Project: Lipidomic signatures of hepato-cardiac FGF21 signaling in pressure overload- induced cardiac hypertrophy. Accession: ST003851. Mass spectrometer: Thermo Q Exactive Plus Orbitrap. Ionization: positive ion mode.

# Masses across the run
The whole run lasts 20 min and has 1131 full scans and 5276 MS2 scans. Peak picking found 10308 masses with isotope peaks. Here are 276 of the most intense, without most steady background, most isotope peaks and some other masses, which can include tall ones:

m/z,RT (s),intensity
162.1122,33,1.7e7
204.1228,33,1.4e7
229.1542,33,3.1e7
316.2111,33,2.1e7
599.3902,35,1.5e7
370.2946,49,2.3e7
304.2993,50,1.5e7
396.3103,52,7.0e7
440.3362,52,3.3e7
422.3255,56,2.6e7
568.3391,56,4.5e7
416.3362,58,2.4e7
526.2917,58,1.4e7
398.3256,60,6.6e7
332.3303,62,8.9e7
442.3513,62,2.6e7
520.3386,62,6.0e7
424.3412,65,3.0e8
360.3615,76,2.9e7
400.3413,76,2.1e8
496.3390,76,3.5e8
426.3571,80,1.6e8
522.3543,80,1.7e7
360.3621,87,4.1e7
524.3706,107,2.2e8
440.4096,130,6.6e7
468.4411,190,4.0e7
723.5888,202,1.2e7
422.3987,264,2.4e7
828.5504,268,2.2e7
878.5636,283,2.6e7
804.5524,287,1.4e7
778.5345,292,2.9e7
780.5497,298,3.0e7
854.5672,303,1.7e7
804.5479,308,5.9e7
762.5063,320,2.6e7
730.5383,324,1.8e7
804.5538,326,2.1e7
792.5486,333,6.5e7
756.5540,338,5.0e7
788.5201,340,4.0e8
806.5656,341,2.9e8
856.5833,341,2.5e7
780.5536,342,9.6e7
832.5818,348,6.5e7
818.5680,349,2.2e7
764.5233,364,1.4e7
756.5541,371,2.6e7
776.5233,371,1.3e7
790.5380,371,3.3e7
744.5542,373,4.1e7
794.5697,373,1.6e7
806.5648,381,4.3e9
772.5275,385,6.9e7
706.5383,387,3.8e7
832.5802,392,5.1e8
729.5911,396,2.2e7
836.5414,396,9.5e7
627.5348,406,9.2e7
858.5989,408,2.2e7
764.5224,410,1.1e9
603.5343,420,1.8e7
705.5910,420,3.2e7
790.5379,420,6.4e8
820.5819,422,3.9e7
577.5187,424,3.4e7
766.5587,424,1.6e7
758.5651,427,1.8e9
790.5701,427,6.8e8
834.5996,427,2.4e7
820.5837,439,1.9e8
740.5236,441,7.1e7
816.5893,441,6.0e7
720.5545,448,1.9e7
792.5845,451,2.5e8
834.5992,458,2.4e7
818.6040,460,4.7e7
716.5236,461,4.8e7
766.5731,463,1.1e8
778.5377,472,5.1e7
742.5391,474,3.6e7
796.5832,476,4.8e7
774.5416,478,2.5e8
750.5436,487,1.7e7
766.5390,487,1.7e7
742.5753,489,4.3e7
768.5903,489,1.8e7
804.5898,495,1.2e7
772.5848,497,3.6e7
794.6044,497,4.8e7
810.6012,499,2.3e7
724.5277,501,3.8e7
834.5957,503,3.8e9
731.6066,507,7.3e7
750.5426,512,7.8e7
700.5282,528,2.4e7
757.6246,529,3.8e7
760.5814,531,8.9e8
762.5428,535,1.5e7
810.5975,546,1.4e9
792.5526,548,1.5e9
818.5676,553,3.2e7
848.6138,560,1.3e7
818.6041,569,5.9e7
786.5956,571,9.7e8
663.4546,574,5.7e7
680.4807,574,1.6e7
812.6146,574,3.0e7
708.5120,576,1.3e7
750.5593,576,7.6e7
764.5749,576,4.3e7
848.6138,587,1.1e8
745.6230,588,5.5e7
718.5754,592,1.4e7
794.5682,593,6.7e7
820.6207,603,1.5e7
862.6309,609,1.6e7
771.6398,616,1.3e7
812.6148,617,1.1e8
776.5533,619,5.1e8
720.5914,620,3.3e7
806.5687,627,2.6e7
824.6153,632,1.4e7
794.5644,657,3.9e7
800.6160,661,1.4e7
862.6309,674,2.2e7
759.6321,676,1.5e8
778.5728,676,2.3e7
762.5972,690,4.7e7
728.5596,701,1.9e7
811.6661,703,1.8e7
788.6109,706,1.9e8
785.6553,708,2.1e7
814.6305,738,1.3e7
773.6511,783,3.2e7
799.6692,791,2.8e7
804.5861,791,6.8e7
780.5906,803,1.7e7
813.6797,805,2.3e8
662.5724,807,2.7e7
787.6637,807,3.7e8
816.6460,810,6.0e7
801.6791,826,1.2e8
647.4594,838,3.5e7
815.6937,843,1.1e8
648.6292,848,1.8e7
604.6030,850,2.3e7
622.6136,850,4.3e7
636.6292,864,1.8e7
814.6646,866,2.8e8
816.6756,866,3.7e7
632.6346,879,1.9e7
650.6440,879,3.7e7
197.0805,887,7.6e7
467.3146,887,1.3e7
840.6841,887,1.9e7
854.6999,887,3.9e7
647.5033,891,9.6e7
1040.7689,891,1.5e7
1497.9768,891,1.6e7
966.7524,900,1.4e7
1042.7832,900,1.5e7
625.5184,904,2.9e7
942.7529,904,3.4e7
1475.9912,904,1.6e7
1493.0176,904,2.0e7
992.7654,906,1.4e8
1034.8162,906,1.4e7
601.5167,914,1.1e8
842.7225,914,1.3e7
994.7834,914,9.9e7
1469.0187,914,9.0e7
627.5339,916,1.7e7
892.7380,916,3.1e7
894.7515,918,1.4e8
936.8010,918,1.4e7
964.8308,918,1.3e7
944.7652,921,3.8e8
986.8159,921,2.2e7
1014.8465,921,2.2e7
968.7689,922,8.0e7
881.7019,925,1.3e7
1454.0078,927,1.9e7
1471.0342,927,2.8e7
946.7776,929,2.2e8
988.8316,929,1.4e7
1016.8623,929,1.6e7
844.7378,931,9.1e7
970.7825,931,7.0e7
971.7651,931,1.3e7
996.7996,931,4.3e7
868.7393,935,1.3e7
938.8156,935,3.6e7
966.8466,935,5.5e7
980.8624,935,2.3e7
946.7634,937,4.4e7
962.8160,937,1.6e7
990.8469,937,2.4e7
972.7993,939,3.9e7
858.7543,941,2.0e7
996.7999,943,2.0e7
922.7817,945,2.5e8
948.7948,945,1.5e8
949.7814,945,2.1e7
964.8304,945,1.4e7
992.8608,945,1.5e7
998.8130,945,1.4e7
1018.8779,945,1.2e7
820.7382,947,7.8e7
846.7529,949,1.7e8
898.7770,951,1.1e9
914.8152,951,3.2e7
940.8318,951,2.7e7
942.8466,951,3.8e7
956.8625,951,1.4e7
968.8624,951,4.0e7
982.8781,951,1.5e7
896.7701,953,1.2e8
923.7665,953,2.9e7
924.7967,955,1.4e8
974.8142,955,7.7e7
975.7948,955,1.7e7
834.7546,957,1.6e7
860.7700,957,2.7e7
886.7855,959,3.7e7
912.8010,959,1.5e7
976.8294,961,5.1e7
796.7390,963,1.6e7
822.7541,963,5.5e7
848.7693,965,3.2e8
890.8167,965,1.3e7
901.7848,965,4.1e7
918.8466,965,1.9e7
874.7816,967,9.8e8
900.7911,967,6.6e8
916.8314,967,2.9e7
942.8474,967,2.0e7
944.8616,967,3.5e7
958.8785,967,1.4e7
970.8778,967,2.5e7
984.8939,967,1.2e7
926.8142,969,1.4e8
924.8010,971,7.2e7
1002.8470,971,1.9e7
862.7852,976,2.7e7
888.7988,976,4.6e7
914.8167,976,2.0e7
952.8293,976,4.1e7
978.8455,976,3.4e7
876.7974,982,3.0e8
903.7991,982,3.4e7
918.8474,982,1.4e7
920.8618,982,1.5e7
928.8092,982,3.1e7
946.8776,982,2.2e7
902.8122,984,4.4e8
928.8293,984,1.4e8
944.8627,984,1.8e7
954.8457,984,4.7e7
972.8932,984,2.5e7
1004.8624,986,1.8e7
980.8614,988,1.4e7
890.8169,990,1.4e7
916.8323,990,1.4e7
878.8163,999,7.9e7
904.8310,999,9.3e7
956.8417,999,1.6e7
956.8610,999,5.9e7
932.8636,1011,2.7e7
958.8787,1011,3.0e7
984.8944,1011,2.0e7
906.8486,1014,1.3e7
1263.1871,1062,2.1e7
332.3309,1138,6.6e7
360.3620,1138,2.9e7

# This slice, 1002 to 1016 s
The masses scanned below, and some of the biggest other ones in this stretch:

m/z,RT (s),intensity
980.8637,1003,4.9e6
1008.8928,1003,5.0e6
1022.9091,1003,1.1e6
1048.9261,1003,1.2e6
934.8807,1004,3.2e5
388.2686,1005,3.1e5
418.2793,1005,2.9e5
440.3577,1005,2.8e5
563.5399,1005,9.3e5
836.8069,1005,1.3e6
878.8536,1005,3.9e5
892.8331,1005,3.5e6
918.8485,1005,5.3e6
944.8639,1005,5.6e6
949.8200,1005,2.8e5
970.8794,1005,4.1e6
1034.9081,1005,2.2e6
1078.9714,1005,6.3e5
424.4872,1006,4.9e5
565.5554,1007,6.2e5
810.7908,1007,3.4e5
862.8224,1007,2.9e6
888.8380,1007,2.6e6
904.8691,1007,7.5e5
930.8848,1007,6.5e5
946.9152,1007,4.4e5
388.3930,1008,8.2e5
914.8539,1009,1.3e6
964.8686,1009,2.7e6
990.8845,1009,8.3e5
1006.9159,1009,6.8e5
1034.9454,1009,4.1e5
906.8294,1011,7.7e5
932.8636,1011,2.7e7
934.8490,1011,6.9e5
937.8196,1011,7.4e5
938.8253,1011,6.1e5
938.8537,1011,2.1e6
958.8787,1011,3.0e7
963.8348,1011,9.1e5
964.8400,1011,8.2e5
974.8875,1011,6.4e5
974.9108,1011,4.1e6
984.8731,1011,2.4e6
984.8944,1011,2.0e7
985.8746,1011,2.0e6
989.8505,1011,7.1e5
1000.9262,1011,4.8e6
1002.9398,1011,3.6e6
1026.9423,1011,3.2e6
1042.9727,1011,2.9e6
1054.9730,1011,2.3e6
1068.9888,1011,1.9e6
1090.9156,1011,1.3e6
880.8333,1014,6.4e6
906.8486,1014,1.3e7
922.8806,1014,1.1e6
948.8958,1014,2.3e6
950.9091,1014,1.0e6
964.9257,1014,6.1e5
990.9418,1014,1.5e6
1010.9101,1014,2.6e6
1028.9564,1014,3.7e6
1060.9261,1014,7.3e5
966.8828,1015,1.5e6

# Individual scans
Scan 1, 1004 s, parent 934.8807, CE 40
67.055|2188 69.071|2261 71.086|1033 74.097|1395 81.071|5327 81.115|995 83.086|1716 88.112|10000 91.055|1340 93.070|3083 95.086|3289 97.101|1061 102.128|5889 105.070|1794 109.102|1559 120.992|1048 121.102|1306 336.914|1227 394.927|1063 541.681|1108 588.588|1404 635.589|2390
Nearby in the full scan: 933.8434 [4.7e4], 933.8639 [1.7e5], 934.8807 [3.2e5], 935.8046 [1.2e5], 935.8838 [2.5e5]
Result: Tentative composition C59H116NO6+.
Peaks: 67.055 C5H7+ | 69.071 C5H9+ | 71.086 C5H11+ | 81.071 C6H9+ | 83.086 C6H11+ | 91.055 C7H7+ | 93.070 C7H9+ | 95.086 C7H11+ | 97.101 C7H13+ | 105.070 C8H9+ | 109.102 C8H13+ | 121.102 C9H13+

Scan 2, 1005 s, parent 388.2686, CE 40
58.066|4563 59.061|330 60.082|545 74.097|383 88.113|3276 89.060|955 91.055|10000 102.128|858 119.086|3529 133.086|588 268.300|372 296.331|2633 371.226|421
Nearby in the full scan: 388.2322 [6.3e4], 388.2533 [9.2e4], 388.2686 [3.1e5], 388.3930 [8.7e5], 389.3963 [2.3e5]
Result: Ranked ion formulas (unconfirmed): C20H38NO6+ 0.89. Under C20H38NO6+: fragment formulas: 133.086 C6H13O3+, 119.086 C9H11+, 102.128 C6H16N+, 91.055 C7H7+, 89.060 C4H9O2+, 88.113 C5H14N+, 60.082 C3H10N+, 58.066 C3H8N+. The spectrum may be mixed.

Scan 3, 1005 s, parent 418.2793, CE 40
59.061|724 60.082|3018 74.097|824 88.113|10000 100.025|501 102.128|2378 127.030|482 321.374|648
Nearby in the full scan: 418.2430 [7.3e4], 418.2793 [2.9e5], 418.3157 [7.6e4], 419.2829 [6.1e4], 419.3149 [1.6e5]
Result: Tentative composition C21H40NO7+.
Peaks: 60.082 C3H10N+ | 74.097 C4H12N+ | 88.113 C5H14N+ | 102.128 C6H16N+

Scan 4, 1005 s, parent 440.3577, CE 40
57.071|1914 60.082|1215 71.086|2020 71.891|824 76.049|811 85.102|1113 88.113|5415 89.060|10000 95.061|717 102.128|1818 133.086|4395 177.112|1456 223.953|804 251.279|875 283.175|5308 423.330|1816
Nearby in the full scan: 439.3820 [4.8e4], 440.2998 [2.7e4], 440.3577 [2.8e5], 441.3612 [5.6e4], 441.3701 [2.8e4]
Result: Tentative composition C22H50NO7+.
Peaks: 57.071 C4H9+ | 71.086 C5H11+ | 85.102 C6H13+ | 89.060 C4H9O2+ | 133.086 C6H13O3+ | 177.112 C8H17O4+ | 283.175 C12H27O7+

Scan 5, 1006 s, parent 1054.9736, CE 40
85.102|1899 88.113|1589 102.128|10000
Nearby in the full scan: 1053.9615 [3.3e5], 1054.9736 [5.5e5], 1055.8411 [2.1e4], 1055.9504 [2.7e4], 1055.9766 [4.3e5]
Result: Tentative composition C68H128NO6+. Likely class: Glycerolipids.
Peaks: 85.102 C6H13+

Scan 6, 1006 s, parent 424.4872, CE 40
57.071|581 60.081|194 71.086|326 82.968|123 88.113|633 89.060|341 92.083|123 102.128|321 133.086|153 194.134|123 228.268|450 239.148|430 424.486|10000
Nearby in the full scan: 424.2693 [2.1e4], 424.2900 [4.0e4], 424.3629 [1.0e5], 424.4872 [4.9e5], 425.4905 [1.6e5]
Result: Low-mass fragments fit 102.128 C6H16N+, 89.060 C4H9O2+, 88.113 C5H14N+, 71.086 C5H11+, 60.081 C3H10N+, 57.071 C4H9+. Possible markers: 89.060 (polyethylene glycol unit).

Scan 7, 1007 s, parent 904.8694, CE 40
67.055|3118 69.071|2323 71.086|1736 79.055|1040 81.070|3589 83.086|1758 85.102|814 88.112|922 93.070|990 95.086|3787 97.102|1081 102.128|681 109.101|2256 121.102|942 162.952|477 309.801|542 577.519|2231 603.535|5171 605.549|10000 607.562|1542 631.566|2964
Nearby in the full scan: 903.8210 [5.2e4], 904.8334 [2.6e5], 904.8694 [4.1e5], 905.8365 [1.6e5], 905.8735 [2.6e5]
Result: Low-mass fragments fit 121.102 C9H13+, 109.101 C8H13+, 102.128 C6H16N+, 97.102 C7H13+, 95.086 C7H11+, 93.070 C7H9+, 88.112 C5H14N+, 85.102 C6H13+, 83.086 C6H11+, 81.070 C6H9+, 79.055 C6H7+, 71.086 C5H11+, 69.071 C5H9+, 67.055 C5H7+.

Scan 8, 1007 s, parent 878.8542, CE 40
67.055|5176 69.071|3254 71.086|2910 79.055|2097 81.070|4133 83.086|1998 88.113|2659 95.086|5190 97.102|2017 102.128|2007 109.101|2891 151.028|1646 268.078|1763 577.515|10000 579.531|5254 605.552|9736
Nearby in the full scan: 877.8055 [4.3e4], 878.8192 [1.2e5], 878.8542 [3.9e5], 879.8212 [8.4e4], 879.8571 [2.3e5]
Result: Low-mass fragments fit 109.101 C8H13+, 102.128 C6H16N+, 97.102 C7H13+, 95.086 C7H11+, 88.113 C5H14N+, 83.086 C6H11+, 81.070 C6H9+, 79.055 C6H7+, 71.086 C5H11+, 69.071 C5H9+, 67.055 C5H7+.

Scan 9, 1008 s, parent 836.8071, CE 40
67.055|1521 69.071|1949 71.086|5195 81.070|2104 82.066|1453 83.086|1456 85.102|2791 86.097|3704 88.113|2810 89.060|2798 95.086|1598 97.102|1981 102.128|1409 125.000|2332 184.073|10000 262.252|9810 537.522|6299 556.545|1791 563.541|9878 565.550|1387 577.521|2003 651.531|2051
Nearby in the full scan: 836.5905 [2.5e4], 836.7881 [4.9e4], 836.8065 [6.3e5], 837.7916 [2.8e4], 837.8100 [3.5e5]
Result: Low-mass fragments fit 102.128 C6H16N+, 97.102 C7H13+, 95.086 C7H11+, 89.060 C4H9O2+, 88.113 C5H14N+, 86.097 C5H12N+, 85.102 C6H13+, 83.086 C6H11+, 82.066 C5H8N+, 81.070 C6H9+, 71.086 C5H11+, 69.071 C5H9+, 67.055 C5H7+. Possible markers: 89.060 (polyethylene glycol unit).

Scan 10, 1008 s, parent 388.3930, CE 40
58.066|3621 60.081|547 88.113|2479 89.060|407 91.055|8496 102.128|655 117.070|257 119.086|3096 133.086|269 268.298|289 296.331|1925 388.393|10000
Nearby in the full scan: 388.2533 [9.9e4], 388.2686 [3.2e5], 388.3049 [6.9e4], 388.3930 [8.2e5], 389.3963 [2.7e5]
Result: [M]+ of C27H50N; probably N-Benzyldimethylstearyl ammonium, CCCCCCCCCCCCCCCCCC[N+](C)(C)Cc1ccccc1 or a near isomer.
Peaks: 58.066 C3H8N+ | 60.081 C3H10N+ | 88.113 C5H14N+ | 91.055 C7H7+ | 102.128 C6H16N+ | 119.086 C9H11+ | 296.331 C20H42N+ (C7H8 lost) | 388.393 C27H50N+ precursor

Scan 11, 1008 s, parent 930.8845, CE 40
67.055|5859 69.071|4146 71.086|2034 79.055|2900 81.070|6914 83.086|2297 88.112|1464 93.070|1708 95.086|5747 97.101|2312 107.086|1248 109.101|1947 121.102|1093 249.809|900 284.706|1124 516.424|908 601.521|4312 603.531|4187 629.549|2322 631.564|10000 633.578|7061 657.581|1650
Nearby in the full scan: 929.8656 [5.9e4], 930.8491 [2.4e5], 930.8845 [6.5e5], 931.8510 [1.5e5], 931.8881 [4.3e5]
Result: Low-mass fragments fit 121.102 C9H13+, 109.101 C8H13+, 107.086 C8H11+, 97.101 C7H13+, 95.086 C7H11+, 93.070 C7H9+, 88.112 C5H14N+, 83.086 C6H11+, 81.070 C6H9+, 79.055 C6H7+, 71.086 C5H11+, 69.071 C5H9+, 67.055 C5H7+.

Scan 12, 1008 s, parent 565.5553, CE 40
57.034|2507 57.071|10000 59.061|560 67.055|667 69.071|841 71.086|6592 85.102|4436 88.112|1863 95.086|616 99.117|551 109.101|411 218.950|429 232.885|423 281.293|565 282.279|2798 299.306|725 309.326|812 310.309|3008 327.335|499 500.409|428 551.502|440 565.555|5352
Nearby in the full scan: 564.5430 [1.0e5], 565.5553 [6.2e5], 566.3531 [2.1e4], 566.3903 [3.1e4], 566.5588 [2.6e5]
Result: Low-mass fragments fit 99.117 C7H15+, 95.086 C7H11+, 88.112 C5H14N+, 85.102 C6H13+, 71.086 C5H11+, 69.071 C5H9+, 67.055 C5H7+, 59.061 C2H7N2+, 57.071 C4H9+, 57.034 C3H5O+.

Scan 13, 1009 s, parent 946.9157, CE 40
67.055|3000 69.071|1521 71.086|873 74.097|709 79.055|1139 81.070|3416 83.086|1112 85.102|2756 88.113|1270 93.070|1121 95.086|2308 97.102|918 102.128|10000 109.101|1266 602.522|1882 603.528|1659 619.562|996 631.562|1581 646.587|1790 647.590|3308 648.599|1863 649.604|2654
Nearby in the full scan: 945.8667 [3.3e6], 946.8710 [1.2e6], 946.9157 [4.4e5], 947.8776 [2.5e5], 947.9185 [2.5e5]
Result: Tentative composition C61H120NO5+. Another ion of the same compound would help confirm this. The spectrum may be mixed.
Peaks: 67.055 C5H7+ | 69.071 C5H9+ | 71.086 C5H11+ | 74.097 C4H12N+ | 79.055 C6H7+ | 81.070 C6H9+ | 83.086 C6H11+ | 85.102 C6H13+ | 88.113 C5H14N+ | 93.070 C7H9+ | 95.086 C7H11+ | 97.102 C7H13+ | 102.128 C6H16N+ | 109.101 C8H13+ | 647.590 C41H77NO4+•

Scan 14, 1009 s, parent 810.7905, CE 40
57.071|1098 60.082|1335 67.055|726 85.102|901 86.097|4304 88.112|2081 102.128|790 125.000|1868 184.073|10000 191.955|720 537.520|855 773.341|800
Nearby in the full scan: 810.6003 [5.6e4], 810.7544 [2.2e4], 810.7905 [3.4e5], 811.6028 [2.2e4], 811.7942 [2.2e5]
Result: Low-mass fragments fit 102.128 C6H16N+, 88.112 C5H14N+, 86.097 C5H12N+, 85.102 C6H13+, 67.055 C5H7+, 60.082 C3H10N+, 57.071 C4H9+.

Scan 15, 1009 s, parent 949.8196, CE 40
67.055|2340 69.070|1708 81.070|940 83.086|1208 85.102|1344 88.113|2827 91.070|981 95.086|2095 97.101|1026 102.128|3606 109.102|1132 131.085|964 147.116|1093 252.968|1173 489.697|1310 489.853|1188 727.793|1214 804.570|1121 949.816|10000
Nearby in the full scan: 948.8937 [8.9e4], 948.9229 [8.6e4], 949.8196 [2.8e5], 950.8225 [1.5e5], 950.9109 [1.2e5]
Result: Ion formula C60H110NaO6+; adduct and structure open. Another ion of the same compound would help confirm this.

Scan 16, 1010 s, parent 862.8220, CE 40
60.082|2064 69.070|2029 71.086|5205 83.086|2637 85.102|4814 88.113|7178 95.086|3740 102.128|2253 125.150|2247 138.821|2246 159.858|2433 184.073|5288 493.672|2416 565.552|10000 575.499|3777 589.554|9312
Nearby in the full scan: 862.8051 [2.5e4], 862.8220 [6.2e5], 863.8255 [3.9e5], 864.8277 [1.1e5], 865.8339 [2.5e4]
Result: Low-mass fragments fit 102.128 C6H16N+, 95.086 C7H11+, 88.113 C5H14N+, 85.102 C6H13+, 83.086 C6H11+, 71.086 C5H11+, 69.070 C5H9+, 60.082 C3H10N+.

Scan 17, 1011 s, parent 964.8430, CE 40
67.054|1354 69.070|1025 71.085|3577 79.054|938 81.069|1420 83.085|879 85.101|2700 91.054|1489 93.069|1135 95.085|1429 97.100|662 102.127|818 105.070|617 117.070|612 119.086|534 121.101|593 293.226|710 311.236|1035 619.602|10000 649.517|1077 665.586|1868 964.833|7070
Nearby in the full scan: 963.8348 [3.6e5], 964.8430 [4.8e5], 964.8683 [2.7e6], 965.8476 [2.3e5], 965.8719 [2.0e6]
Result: Low-mass fragments fit 121.101 C9H13+, 119.086 C9H11+, 117.070 C9H9+, 105.070 C8H9+, 91.054 C7H7+, 85.101 C6H13+, 83.085 C6H11+, 81.069 C6H9+, 79.054 C6H7+, 71.085 C5H11+, 69.070 C5H9+, 67.054 C5H7+. The spectrum may be mixed.

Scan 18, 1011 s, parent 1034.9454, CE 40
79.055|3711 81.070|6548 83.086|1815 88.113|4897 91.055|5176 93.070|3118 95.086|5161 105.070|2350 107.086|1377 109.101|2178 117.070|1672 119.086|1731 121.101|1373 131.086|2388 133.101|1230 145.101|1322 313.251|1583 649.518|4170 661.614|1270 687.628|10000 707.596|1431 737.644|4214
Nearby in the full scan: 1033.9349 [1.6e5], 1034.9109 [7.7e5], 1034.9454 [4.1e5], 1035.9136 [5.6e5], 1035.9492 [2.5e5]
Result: Low-mass fragments fit 145.101 C11H13+, 133.101 C10H13+, 131.086 C10H11+, 121.101 C9H13+, 119.086 C9H11+, 117.070 C9H9+, 109.101 C8H13+, 107.086 C8H11+, 105.070 C8H9+, 95.086 C7H11+, 93.070 C7H9+, 91.055 C7H7+, 88.113 C5H14N+, 83.086 C6H11+, 81.070 C6H9+, 79.055 C6H7+. Possible markers: 91.055 (benzyl or tropylium). The spectrum may be mixed.

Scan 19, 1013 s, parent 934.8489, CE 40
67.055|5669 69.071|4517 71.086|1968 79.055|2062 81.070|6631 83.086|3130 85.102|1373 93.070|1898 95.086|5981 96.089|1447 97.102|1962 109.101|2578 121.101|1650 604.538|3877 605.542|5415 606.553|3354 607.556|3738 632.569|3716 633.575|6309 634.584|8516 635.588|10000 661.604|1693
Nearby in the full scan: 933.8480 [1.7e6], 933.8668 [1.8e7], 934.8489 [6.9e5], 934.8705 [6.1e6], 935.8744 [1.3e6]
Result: Low-mass fragments fit 121.101 C9H13+, 109.101 C8H13+, 97.102 C7H13+, 95.086 C7H11+, 93.070 C7H9+, 85.102 C6H13+, 83.086 C6H11+, 81.070 C6H9+, 79.055 C6H7+, 71.086 C5H11+, 69.071 C5H9+, 67.055 C5H7+. The spectrum may be mixed.

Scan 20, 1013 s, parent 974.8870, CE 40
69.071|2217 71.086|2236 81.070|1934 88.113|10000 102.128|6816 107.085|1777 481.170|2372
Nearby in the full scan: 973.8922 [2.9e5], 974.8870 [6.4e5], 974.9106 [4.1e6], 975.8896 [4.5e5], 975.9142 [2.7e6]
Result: Low-mass fragments fit 107.085 C8H11+, 102.128 C6H16N+, 88.113 C5H14N+, 81.070 C6H9+, 71.086 C5H11+, 69.071 C5H9+. The spectrum may be mixed.

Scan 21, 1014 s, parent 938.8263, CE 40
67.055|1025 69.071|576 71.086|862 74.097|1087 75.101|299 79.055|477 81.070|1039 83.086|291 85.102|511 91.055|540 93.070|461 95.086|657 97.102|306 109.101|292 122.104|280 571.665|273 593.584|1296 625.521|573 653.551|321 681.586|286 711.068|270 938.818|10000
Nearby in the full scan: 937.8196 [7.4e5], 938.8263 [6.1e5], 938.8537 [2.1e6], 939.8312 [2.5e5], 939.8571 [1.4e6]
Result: Tentative composition C59H110NaO6+. The selected precursor is its M+1 isotope peak. The spectrum may be mixed.

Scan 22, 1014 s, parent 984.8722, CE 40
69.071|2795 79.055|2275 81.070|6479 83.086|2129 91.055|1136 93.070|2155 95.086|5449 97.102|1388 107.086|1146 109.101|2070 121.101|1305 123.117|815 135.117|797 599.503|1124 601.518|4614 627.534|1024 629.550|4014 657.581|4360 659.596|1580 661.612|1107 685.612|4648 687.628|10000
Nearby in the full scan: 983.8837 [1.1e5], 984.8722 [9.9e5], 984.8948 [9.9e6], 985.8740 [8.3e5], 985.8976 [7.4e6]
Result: Low-mass fragments fit 135.117 C10H15+, 123.117 C9H15+, 121.101 C9H13+, 109.101 C8H13+, 107.086 C8H11+, 97.102 C7H13+, 95.086 C7H11+, 93.070 C7H9+, 91.055 C7H7+, 83.086 C6H11+, 81.070 C6H9+, 79.055 C6H7+, 69.071 C5H9+. The spectrum may be mixed.

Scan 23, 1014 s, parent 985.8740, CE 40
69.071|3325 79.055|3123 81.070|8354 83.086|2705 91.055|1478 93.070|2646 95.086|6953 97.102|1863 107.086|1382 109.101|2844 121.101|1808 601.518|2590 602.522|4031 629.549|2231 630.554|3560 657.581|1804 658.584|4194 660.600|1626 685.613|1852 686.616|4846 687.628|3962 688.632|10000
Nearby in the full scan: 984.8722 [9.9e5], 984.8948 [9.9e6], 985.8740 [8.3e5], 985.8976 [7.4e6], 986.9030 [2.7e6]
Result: Low-mass fragments fit 121.101 C9H13+, 109.101 C8H13+, 107.086 C8H11+, 97.102 C7H13+, 95.086 C7H11+, 93.070 C7H9+, 91.055 C7H7+, 83.086 C6H11+, 81.070 C6H9+, 79.055 C6H7+, 69.071 C5H9+. The spectrum may be mixed.

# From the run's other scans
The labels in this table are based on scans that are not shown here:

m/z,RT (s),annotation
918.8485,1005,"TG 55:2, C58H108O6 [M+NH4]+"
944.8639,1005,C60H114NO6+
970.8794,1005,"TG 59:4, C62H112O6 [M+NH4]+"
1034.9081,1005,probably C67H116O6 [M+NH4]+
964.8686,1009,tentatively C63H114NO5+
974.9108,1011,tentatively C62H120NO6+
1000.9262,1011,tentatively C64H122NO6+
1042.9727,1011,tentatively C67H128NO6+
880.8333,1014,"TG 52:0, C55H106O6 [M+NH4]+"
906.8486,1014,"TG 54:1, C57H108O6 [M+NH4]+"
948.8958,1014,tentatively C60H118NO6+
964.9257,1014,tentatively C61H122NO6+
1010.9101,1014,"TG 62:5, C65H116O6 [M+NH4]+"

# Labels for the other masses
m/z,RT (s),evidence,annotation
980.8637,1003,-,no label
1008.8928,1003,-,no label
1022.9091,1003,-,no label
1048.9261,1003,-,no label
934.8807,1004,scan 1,tentatively C59H116NO6+
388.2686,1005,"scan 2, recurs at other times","no label (perhaps background, or a peak's tail)"
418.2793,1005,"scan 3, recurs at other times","tentatively C21H40NO7+ (perhaps background, or a peak's tail)"
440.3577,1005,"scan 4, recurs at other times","tentatively C22H50NO7+ (perhaps background, or a peak's tail)"
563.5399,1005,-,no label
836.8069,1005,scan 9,no label
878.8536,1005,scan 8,no label
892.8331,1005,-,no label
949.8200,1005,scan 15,probably C60H110NaO6+
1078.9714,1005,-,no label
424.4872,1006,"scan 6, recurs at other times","no label (perhaps background, or a peak's tail)"
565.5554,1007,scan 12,no label
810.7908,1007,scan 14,no label
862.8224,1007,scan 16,no label
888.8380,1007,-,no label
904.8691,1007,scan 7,no label
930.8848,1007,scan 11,no label
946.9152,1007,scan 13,tentatively C61H120NO5+ (the spectrum may be mixed)
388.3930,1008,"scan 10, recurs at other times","likely N-Benzyldimethylstearyl ammonium or an isomer, C27H50N [M]+, usually a lab contaminant (perhaps background, or a peak's tail)"
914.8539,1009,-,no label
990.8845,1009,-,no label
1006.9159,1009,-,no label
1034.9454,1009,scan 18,no label
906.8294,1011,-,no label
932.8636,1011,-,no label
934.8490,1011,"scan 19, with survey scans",probably an isotope peak of 933.8475
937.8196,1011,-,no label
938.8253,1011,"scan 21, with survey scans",probably an isotope peak of 937.8196
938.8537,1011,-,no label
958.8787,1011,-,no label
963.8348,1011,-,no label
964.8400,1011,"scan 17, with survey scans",probably an isotope peak of 963.8348
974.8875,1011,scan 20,no label
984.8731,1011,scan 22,no label
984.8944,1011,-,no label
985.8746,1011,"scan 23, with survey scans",probably an isotope peak of 984.8731
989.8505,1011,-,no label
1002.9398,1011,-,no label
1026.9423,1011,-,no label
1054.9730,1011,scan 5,tentatively C68H128NO6+
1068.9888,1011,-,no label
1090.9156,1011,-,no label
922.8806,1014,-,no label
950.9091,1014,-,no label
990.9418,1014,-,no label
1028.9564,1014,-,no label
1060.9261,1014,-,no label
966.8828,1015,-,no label